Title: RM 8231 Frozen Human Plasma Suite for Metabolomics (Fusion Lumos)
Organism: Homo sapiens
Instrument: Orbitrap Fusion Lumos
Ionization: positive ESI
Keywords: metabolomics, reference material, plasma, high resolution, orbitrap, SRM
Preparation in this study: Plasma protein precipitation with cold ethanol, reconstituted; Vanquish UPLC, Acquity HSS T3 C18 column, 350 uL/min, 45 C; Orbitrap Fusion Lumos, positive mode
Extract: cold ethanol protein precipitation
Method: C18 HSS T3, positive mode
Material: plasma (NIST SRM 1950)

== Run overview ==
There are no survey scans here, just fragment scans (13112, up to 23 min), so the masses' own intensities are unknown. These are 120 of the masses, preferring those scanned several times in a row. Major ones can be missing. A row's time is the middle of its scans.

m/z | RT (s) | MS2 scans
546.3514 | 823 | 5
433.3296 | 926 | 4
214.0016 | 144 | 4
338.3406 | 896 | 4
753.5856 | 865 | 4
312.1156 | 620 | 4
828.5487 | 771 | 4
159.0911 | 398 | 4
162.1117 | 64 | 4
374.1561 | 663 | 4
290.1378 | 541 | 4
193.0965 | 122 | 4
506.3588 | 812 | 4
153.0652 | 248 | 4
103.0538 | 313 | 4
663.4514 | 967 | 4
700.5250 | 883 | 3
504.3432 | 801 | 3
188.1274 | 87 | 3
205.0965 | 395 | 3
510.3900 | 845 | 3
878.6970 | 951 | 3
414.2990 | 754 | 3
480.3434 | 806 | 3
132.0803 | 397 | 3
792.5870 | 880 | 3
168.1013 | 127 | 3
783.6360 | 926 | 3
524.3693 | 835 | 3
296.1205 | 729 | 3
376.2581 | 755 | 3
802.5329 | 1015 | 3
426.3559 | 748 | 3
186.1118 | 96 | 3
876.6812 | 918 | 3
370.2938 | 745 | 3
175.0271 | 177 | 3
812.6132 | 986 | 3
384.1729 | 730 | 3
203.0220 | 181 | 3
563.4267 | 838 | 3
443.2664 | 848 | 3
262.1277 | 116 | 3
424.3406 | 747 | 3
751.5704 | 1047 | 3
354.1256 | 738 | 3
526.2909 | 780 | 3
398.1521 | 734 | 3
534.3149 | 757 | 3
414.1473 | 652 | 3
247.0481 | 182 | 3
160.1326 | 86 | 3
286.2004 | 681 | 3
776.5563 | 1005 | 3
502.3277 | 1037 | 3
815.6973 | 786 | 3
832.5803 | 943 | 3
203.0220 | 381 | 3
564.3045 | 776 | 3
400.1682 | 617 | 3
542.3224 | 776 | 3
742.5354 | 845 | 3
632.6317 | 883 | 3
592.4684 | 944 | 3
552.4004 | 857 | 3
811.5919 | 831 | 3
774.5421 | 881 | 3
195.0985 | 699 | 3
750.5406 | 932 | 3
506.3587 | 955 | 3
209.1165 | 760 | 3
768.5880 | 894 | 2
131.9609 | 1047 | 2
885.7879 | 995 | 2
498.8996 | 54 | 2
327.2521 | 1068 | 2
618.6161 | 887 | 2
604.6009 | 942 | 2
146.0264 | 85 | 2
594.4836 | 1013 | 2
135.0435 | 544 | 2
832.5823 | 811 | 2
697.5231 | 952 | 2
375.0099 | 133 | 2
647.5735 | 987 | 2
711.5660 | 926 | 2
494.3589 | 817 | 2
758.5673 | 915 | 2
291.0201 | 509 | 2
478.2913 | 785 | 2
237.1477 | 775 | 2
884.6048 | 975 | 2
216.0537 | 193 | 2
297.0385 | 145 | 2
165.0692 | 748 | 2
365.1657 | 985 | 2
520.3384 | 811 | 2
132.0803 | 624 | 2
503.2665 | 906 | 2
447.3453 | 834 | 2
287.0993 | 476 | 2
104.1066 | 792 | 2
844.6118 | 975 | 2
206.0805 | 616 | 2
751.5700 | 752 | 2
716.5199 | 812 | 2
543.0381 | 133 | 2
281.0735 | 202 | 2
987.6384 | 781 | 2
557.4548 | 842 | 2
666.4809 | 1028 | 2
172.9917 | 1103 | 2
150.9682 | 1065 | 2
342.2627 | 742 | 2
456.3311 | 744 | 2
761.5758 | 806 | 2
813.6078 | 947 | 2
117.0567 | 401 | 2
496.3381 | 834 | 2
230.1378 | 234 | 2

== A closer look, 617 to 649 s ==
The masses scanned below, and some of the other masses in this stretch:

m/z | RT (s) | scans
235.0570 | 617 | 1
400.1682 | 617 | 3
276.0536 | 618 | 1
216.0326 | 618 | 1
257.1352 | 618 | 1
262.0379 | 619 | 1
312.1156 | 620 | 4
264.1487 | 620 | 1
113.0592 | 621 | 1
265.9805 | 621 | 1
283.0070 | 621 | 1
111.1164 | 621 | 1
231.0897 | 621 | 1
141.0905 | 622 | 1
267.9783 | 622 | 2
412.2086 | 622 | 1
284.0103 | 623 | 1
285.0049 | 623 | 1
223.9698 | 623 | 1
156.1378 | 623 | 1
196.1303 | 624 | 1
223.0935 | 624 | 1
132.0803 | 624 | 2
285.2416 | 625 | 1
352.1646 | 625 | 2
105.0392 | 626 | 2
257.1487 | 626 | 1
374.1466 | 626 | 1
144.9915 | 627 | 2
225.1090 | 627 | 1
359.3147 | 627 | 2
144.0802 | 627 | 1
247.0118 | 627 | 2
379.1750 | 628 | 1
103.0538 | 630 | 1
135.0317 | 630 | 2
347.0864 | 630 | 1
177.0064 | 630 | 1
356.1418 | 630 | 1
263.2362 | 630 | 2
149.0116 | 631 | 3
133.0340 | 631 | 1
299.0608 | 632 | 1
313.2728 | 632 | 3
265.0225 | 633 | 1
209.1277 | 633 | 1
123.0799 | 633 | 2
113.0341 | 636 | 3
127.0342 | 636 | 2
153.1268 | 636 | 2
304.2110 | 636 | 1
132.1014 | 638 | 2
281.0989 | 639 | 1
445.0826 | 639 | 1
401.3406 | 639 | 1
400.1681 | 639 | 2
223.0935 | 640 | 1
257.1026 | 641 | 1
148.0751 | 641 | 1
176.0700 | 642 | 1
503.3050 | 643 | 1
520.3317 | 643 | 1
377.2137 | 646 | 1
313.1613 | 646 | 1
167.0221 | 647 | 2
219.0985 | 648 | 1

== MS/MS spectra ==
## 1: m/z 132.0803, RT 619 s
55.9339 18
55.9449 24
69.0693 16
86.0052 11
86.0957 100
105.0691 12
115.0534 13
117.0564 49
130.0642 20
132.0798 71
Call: The ion is C9H10N+.

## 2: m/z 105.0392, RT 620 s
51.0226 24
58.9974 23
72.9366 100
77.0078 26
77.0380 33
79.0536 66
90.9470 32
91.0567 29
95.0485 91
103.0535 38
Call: Losses from the precursor: C2H4 to 77.0078, C2H6O to 58.9974. No confident formula. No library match.

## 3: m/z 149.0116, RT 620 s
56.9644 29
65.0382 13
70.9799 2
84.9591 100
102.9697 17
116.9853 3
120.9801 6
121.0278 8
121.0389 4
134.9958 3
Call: Likely calcium adduct ion: CaC3H9O4+. A better scan would help confirm this. (p = 0.94)

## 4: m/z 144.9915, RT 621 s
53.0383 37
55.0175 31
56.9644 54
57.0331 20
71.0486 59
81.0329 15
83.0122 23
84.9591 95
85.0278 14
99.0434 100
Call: Fragments with one fitting formula: 83.0122 C4H3O2+. No confident formula. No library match.

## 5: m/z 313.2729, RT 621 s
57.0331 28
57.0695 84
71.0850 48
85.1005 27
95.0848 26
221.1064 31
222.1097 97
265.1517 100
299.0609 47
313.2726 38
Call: Fragments with one fitting formula: 95.0848 C7H11+, 85.1005 C6H13+, 71.0850 C5H11+, 57.0695 C4H9+, 57.0331 C3H5O+. No confident formula. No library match.

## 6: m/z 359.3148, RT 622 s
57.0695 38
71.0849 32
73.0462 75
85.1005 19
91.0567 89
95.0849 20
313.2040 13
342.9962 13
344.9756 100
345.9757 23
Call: The ion is C21H43O4+. Some main peaks are unassigned, so the spectrum may be mixed.

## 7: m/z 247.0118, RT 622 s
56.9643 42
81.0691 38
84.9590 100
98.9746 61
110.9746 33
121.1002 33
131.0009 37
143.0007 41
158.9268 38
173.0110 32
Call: Likely calcium adduct ion: CaC7H11O7+. (p = 0.58)

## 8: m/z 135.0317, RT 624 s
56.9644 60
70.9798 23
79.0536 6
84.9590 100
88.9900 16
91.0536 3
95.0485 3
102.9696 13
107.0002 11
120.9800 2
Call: Losses from the precursor: C2H4 to 107.0002, C2H6O to 88.9900. No confident formula. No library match.

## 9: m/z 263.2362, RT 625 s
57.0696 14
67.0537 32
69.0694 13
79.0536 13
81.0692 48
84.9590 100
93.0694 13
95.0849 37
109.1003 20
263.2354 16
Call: The ion is C18H31O+. (p = 1.00).
Fragment ions:
57.0696 = C4H9+
67.0537 = C5H7+ (C13H24O lost)
69.0694 = C5H9+ (C13H22O lost)
79.0536 = C6H7+ (C12H24O lost)
81.0692 = C6H9+ (C12H22O lost)
93.0694 = C7H9+ (C11H22O lost)
95.0849 = C7H11+ (C11H20O lost)
109.1003 = C8H13+ (C10H18O lost)
263.2354 = C18H31O+ (precursor)

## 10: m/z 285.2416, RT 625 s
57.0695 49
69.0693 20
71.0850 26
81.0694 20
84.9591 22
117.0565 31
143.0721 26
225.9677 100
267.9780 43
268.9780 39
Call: Ion formula probably C17H33O3+. Some main peaks are unassigned, so the spectrum may be mixed.

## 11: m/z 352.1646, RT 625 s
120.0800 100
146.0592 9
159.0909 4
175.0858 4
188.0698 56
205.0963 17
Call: Level 2: H-phe-trp-oh | C20H21N3O3 | [M+H]+ | NC(Cc1ccccc1)C(=O)NC(Cc1c[nH]c2ccccc12)C(=O)O. Class: Organic acids and derivatives > Carboxylic acids and derivatives.
Fragment ions:
120.0800 = C8H10N+ phenylalanine immonium
146.0592 = C9H8NO+
159.0909 = C10H11N2+ tryptophan immonium
175.0858 = C10H11N2O+ (C10H11NO2 lost)
188.0698 = C11H10NO2+ (C9H12N2O lost)
205.0963 = C11H13N2O2+ (C9H9NO lost)

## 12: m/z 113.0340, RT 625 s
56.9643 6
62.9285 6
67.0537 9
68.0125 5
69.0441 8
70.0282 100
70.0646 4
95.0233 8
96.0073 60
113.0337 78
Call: [M+H]+ of C4H4N2O2; best candidate, uncertain: Uracil, O=c1cc[nH]c(=O)[nH]1. (p = 0.61). Class: Diazines.
Fragment ions:
68.0125 = C3H2NO+ (CH3NO lost)
69.0441 = C3H5N2+ (CO2 lost)
70.0282 = C3H4NO+ (HNCO lost)
95.0233 = C4H3N2O+ (H2O lost)
96.0073 = C4H2NO2+ (NH3 lost)
113.0337 = C4H5N2O2+ (precursor)
Possible structures for C4H4N2O2 [M+H]+ (probability):
Uracil, O=c1cc[nH]c(=O)[nH]1 (0.61)
something else (0.39)

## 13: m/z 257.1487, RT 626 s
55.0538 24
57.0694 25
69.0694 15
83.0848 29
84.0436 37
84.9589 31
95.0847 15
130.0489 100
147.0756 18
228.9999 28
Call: Ion formula probably C12H21N2O4+. This spectrum alone may not be enough to confirm it. (p = 0.66).
Fragment ions:
55.0538 = C4H7+
57.0694 = C4H9+
69.0694 = C5H9+ (C7H12N2O4 lost)
83.0848 = C6H11+ (C6H10N2O4 lost)
84.0436 = C4H6NO+ (C8H15NO3 lost)
95.0847 = C7H11+ (C5H10N2O4 lost)
130.0489 = C5H8NO3+ (C7H13NO lost)
147.0756 = C5H11N2O3+ (C7H10O lost)
Possible structures for C12H20N2O4 [M+H]+ (probability):
N(2)-[(2E)-3-methylhex-2-enoyl]-glutamine, CCCC(C)=CC(=O)NC(CCC(N)=O)C(=O)O (0.10)
something else (0.90)

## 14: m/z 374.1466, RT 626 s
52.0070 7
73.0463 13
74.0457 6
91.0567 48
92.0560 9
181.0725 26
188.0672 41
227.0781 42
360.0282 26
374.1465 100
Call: Comes out with scan 11, and together they fit one molecule, C20H21N3O3, as [M+H]+ there and [M+Na]+ here. That would make the ion C20H21N3NaO3+.

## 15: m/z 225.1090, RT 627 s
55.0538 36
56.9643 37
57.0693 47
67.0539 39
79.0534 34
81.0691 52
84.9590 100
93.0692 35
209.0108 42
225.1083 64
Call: Ion formula probably C10H18NaO4+. (p = 0.54).
Fragment ions:
55.0538 = C4H7+ (C6H11NaO4 lost)
57.0693 = C4H9+ (C6H9NaO4 lost)
67.0539 = C5H7+ (C5H11NaO4 lost)
79.0534 = C6H7+
81.0691 = C6H9+ (C4H9NaO4 lost)
93.0692 = C7H9+
225.1083 = C10H18NaO4+ (precursor)

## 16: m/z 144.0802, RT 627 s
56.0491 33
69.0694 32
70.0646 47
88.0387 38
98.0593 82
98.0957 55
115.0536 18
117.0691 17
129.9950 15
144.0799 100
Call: The ion is C10H10N+. A better scan would help confirm this.

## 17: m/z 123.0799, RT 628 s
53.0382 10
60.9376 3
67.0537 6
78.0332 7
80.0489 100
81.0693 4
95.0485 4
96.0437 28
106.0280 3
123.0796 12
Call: Ion formula probably C8H11O+. Another ion of the same compound would help confirm this. Some main peaks are unassigned, so the spectrum may be mixed.

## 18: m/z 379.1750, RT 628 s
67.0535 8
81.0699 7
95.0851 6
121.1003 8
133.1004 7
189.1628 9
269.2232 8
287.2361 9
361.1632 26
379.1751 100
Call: Losses from the precursor: H2O to 361.1632. Fragments with one fitting formula: 133.1004 C10H13+, 121.1003 C9H13+, 95.0851 C7H11+, 67.0535 C5H7+. No confident formula. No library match.

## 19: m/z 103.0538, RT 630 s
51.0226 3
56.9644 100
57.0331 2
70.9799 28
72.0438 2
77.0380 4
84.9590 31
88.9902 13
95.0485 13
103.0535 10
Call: The ion is C8H7+. May be an in-source fragment. Some main peaks are unassigned, so the spectrum may be mixed.

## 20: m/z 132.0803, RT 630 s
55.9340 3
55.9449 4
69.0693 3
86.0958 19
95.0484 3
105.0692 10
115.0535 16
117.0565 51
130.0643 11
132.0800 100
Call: The ion is C9H10N+. (p = 1.00). Class: Indoles and derivatives.
Fragment ions:
105.0692 = C8H9+ (HCN lost)
115.0535 = C9H7+ (NH3 lost)
117.0565 = C8H7N+•
132.0800 = C9H10N+ (precursor)

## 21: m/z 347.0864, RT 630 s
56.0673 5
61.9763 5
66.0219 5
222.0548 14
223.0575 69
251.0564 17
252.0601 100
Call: [M+H]+ of C16H14N2O7; a weak lead is COC(=O)c1c(C)nc(CO)c(C(=O)O)c1-c1ccccc1[N+](=O)[O-] or something close to it. (p = 0.52). Class: Benzene and substituted derivatives. A better scan would help confirm this.
Fragment ions:
251.0564 = C15H9NO3+•
252.0601 = C12H12O6+•
Possible structures for C16H14N2O7 [M+H]+ (probability):
COC(=O)c1c(C)nc(CO)c(C(=O)O)c1-c1ccccc1[N+](=O)[O-] (0.28)
COC(=O)c1c(C)nc(CO)c(C(=O)O)c1-c1cccc([N+](=O)[O-])c1 (in silico) (0.03)
something else (0.69)

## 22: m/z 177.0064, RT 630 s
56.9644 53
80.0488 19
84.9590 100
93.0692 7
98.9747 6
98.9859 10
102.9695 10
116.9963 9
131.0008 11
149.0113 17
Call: Likely calcium adduct ion: CaC4H9O5+. (p = 0.90)

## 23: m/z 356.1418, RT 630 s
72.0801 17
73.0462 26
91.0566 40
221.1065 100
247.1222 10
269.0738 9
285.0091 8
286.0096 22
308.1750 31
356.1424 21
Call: C19H22N3O2S+; most likely C19H21N3O2S as [M+H]+. No structure assigned. (p = 0.97). Class: Benzothiazepines.
Fragment ions:
72.0801 = C4H10N+
91.0566 = C4H11S+
221.1065 = C15H13N2+ (C4H9NO2S lost)
247.1222 = C17H15N2+ (C2H7NO2S lost)
356.1424 = C19H22N3O2S+ (precursor)
Possible structures for C19H21N3O2S [M+H]+ (probability):
O=S1c2ccccc2N=C(N2CCN(CCO)CC2)c2ccccc21 (in silico) (0.22)
something else (0.78)

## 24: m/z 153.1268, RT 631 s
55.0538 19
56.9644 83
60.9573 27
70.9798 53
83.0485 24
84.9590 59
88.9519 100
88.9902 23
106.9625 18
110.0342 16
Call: C10H17O+; most likely C10H16O as [M+H]+. No structure assigned. Some main peaks are unassigned, so the spectrum may be mixed.

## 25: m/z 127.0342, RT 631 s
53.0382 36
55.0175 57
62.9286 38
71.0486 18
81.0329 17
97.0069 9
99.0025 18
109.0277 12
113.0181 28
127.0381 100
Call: Losses from the precursor: C2H4 to 99.0025. Fragments with one fitting formula: 71.0486 C4H7O+. No confident formula. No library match.

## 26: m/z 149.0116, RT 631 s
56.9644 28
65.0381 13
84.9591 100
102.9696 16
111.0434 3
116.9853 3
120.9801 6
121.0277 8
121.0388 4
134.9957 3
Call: Likely calcium adduct ion: CaC3H9O4+. A better scan would help confirm this. (p = 0.94)

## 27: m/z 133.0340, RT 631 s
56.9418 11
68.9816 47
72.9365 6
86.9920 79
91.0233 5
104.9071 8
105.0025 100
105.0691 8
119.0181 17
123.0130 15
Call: Likely magnesium adduct ion: MgC3H9O4+. (p = 0.97)

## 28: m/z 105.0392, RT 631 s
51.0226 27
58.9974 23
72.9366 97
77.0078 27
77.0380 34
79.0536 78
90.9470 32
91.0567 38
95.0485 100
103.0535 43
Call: Losses from the precursor: C2H4 to 77.0078, C2H6O to 58.9974. No confident formula. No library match.

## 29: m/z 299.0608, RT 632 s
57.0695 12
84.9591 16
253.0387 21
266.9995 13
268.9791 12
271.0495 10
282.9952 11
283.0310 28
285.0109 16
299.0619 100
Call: Fragments with one fitting formula: 57.0695 C4H9+. No confident formula. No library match.

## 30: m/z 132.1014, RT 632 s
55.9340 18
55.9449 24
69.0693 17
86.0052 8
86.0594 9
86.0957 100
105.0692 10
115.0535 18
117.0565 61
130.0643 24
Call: [M+H]+ of C6H13NO2; a weak lead is Isoleucine, CCC(C)C(N)C(=O)O or something close to it.

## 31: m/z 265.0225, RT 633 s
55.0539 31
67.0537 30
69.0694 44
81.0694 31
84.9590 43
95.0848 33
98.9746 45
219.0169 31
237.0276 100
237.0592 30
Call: Losses from the precursor: CO to 237.0276, CH2O2 to 219.0169, C6H12O6 to 84.9590. Fragments with one fitting formula: 55.0539 C4H7+. No confident formula. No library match.

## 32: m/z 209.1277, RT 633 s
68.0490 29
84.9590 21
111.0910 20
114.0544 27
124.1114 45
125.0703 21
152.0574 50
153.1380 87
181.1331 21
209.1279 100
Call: Ion formula probably C11H17N2O2+. (p = 0.54).
Fragment ions:
68.0490 = C4H6N+ (C7H11NO2 lost)
111.0910 = C6H11N2+ (C5H6O2 lost)
114.0544 = C5H8NO2+ (C6H9N lost)
124.1114 = C8H14N+ (C3H3NO2 lost)
125.0703 = C6H9N2O+ (C5H8O lost)
152.0574 = C7H8N2O2+•
153.1380 = C9H17N2+ (C2O2 lost)
181.1331 = C10H17N2O+ (CO lost)
209.1279 = C11H17N2O2+ (precursor)

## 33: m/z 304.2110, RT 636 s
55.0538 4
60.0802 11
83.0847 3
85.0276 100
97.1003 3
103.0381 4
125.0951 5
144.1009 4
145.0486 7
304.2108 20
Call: Level 3: CAR 8:0;O | C15H29NO5 | [M+H]+.
Fragment ions:
60.0802 = C3H10N+
85.0276 = C4H5O2+
103.0381 = C4H7O3+
125.0951 = C8H13O+ (C7H17NO4 lost)
145.0486 = C6H9O4+ (C9H21NO lost)
304.2108 = C15H30NO5+ (precursor)

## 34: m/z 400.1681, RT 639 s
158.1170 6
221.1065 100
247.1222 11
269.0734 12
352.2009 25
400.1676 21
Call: Neutral formula C21H25N3O3S ([M+H]+); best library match Quetiapine Sulfoxide, SMILES [O-][S+]1c2ccccc2N=C(N2CCN(CCOCCO)CC2)c2ccccc21. (Benzothiazepines).
Fragment ions:
158.1170 = C8H16NO2+
269.0734 = C15H13N2OS+ (C6H13NO2 lost)
400.1676 = C21H26N3O3S+ (precursor)

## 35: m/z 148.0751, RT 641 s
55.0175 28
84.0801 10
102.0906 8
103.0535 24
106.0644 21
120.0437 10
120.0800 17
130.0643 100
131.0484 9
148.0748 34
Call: The ion is C9H10NO+. (p = 1.00).
Fragment ions:
55.0175 = C3H3O+ (C6H7N lost)
103.0535 = C8H7+ (CH3NO lost)
106.0644 = C7H8N+ (C2H2O lost)
120.0437 = C7H6NO+ (C2H4 lost)
120.0800 = C8H10N+ (CO lost)
130.0643 = C9H8N+ (H2O lost)
131.0484 = C9H7O+ (NH3 lost)
148.0748 = C9H10NO+ (precursor)

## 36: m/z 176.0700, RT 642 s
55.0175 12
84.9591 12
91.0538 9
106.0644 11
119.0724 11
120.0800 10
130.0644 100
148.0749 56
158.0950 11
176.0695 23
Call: The ion is C10H10NO2+. (p = 1.00).
Fragment ions:
55.0175 = C3H3O+ (C7H7NO lost)
91.0538 = C7H7+ (C3H3NO2 lost)
106.0644 = C7H8N+ (C3H2O2 lost)
119.0724 = C8H9N+•
120.0800 = C8H10N+ (C2O2 lost)
130.0644 = C9H8N+ (CH2O2 lost)
148.0749 = C9H10NO+ (CO lost)
176.0695 = C10H10NO2+ (precursor)
Possible structures for C10H11NO3 [M+H-H2O]+ (probability):
4-(2-aminophenyl)-4-oxobutanoic acid, Nc1ccccc1C(=O)CCC(=O)O (0.31)
4-Anilino-4-oxobutanoic acid, O=C(O)CCC(=O)Nc1ccccc1 (0.04)
something else (0.65)

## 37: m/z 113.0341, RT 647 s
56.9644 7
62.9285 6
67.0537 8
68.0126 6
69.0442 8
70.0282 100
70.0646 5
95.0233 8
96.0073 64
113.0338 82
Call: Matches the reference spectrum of Uracil. Formula C4H4N2O2, ion [M+H]+, structure O=c1cc[nH]c(=O)[nH]1. Compound class: Organoheterocyclic compounds > Diazines.
Fragment ions:
68.0126 = C3H2NO+ (CH3NO lost)
69.0442 = C3H5N2+ (CO2 lost)
70.0282 = C3H4NO+ (HNCO lost)
95.0233 = C4H3N2O+ (H2O lost)
96.0073 = C4H2NO2+ (NH3 lost)
113.0338 = C4H5N2O2+ (precursor)

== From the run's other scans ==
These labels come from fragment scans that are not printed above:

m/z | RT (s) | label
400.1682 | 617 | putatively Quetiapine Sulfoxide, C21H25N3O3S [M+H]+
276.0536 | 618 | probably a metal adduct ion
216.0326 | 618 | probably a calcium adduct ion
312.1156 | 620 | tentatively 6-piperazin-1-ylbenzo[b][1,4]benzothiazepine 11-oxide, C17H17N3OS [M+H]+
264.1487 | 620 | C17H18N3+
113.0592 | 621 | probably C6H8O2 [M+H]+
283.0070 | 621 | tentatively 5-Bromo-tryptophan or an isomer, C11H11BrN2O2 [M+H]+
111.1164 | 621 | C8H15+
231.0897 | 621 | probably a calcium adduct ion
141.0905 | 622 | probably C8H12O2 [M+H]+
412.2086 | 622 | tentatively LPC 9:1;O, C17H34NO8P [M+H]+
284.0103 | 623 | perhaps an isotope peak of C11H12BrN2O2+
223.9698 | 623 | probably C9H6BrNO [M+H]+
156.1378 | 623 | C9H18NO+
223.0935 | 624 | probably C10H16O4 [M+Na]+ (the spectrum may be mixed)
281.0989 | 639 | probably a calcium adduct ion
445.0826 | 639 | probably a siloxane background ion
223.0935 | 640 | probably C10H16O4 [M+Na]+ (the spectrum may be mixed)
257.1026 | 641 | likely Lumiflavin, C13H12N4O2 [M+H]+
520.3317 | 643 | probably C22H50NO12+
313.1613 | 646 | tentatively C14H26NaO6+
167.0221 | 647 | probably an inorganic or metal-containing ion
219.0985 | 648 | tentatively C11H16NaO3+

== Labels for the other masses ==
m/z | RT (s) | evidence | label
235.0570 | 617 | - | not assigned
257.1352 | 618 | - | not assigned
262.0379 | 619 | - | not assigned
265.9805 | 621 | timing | probably [M+H-NH3]+ of the molecule that gives 283.0070 (tentatively 5-Bromo-tryptophan or an isomer)
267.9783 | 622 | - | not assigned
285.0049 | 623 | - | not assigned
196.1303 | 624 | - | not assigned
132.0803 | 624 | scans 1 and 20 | probably C9H10N+
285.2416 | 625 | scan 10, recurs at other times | tentatively C17H33O3+ (the spectrum may be mixed) (perhaps background, or a peak's tail)
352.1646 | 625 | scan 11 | putatively H-phe-trp-oh, C20H21N3O3 [M+H]+
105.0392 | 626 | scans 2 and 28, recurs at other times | not assigned (perhaps background, or a peak's tail)
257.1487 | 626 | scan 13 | tentatively C12H21N2O4+
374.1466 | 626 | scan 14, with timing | probably [M+Na]+ of the molecule that gives 352.1646 (putatively H-phe-trp-oh)
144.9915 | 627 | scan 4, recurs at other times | not assigned (perhaps background, or a peak's tail)
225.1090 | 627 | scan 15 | tentatively C10H18NaO4+
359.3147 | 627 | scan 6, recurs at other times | probably C21H43O4+ (the spectrum may be mixed) (perhaps background, or a peak's tail)
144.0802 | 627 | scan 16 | probably C10H10N+
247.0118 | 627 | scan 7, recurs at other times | probably a calcium adduct ion (perhaps background, or a peak's tail)
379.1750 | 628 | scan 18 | not assigned
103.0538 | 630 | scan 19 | probably C8H7+ (the spectrum may be mixed)
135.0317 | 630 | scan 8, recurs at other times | not assigned (perhaps background, or a peak's tail)
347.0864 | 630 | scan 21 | tentatively COC(=O)c1c(C)nc(CO)c(C(=O)O)c1-c1ccccc1[N+](=O)[O-] or an isomer, C16H14N2O7 [M+H]+
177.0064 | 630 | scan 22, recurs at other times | probably a calcium adduct ion (perhaps background, or a peak's tail)
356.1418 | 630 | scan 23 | probably C19H21N3O2S [M+H]+
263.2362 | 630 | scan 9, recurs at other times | C18H31O+ (perhaps background, or a peak's tail)
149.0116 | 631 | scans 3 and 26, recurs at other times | probably a calcium adduct ion (perhaps background, or a peak's tail)
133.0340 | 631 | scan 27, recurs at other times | probably a magnesium adduct ion (perhaps background, or a peak's tail)
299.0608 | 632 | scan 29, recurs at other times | not assigned (perhaps background, or a peak's tail)
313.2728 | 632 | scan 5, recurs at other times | not assigned (perhaps background, or a peak's tail)
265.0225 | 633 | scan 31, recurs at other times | not assigned (perhaps background, or a peak's tail)
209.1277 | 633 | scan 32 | tentatively C11H17N2O2+
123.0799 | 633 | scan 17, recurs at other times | tentatively C8H11O+ (the spectrum may be mixed) (perhaps background, or a peak's tail)
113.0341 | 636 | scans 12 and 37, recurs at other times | putatively Uracil, C4H4N2O2 [M+H]+ (perhaps background, or a peak's tail)
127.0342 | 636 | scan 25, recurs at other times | not assigned (perhaps background, or a peak's tail)
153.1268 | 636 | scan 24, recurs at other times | probably C10H16O [M+H]+ (the spectrum may be mixed) (perhaps background, or a peak's tail)
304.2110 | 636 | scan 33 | CAR 8:0;O, C15H29NO5 [M+H]+
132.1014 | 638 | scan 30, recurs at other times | tentatively Isoleucine or an isomer, C6H13NO2 [M+H]+ (perhaps background, or a peak's tail)
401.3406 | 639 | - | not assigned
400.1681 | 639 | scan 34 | putatively Quetiapine Sulfoxide, C21H25N3O3S [M+H]+
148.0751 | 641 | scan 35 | C9H10NO+
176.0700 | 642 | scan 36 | C10H10NO2+
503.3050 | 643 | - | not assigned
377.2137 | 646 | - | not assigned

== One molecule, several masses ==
- At 621 s, 2 masses probably come from one molecule, tentatively 5-Bromo-tryptophan or an isomer (C11H11BrN2O2): 283.0070 [M+H]+ and 265.9805 [M+H-NH3]+.
- At 625 s, 2 masses probably come from one molecule, putatively H-phe-trp-oh (C20H21N3O3): 352.1646 [M+H]+ and 374.1466 [M+Na]+.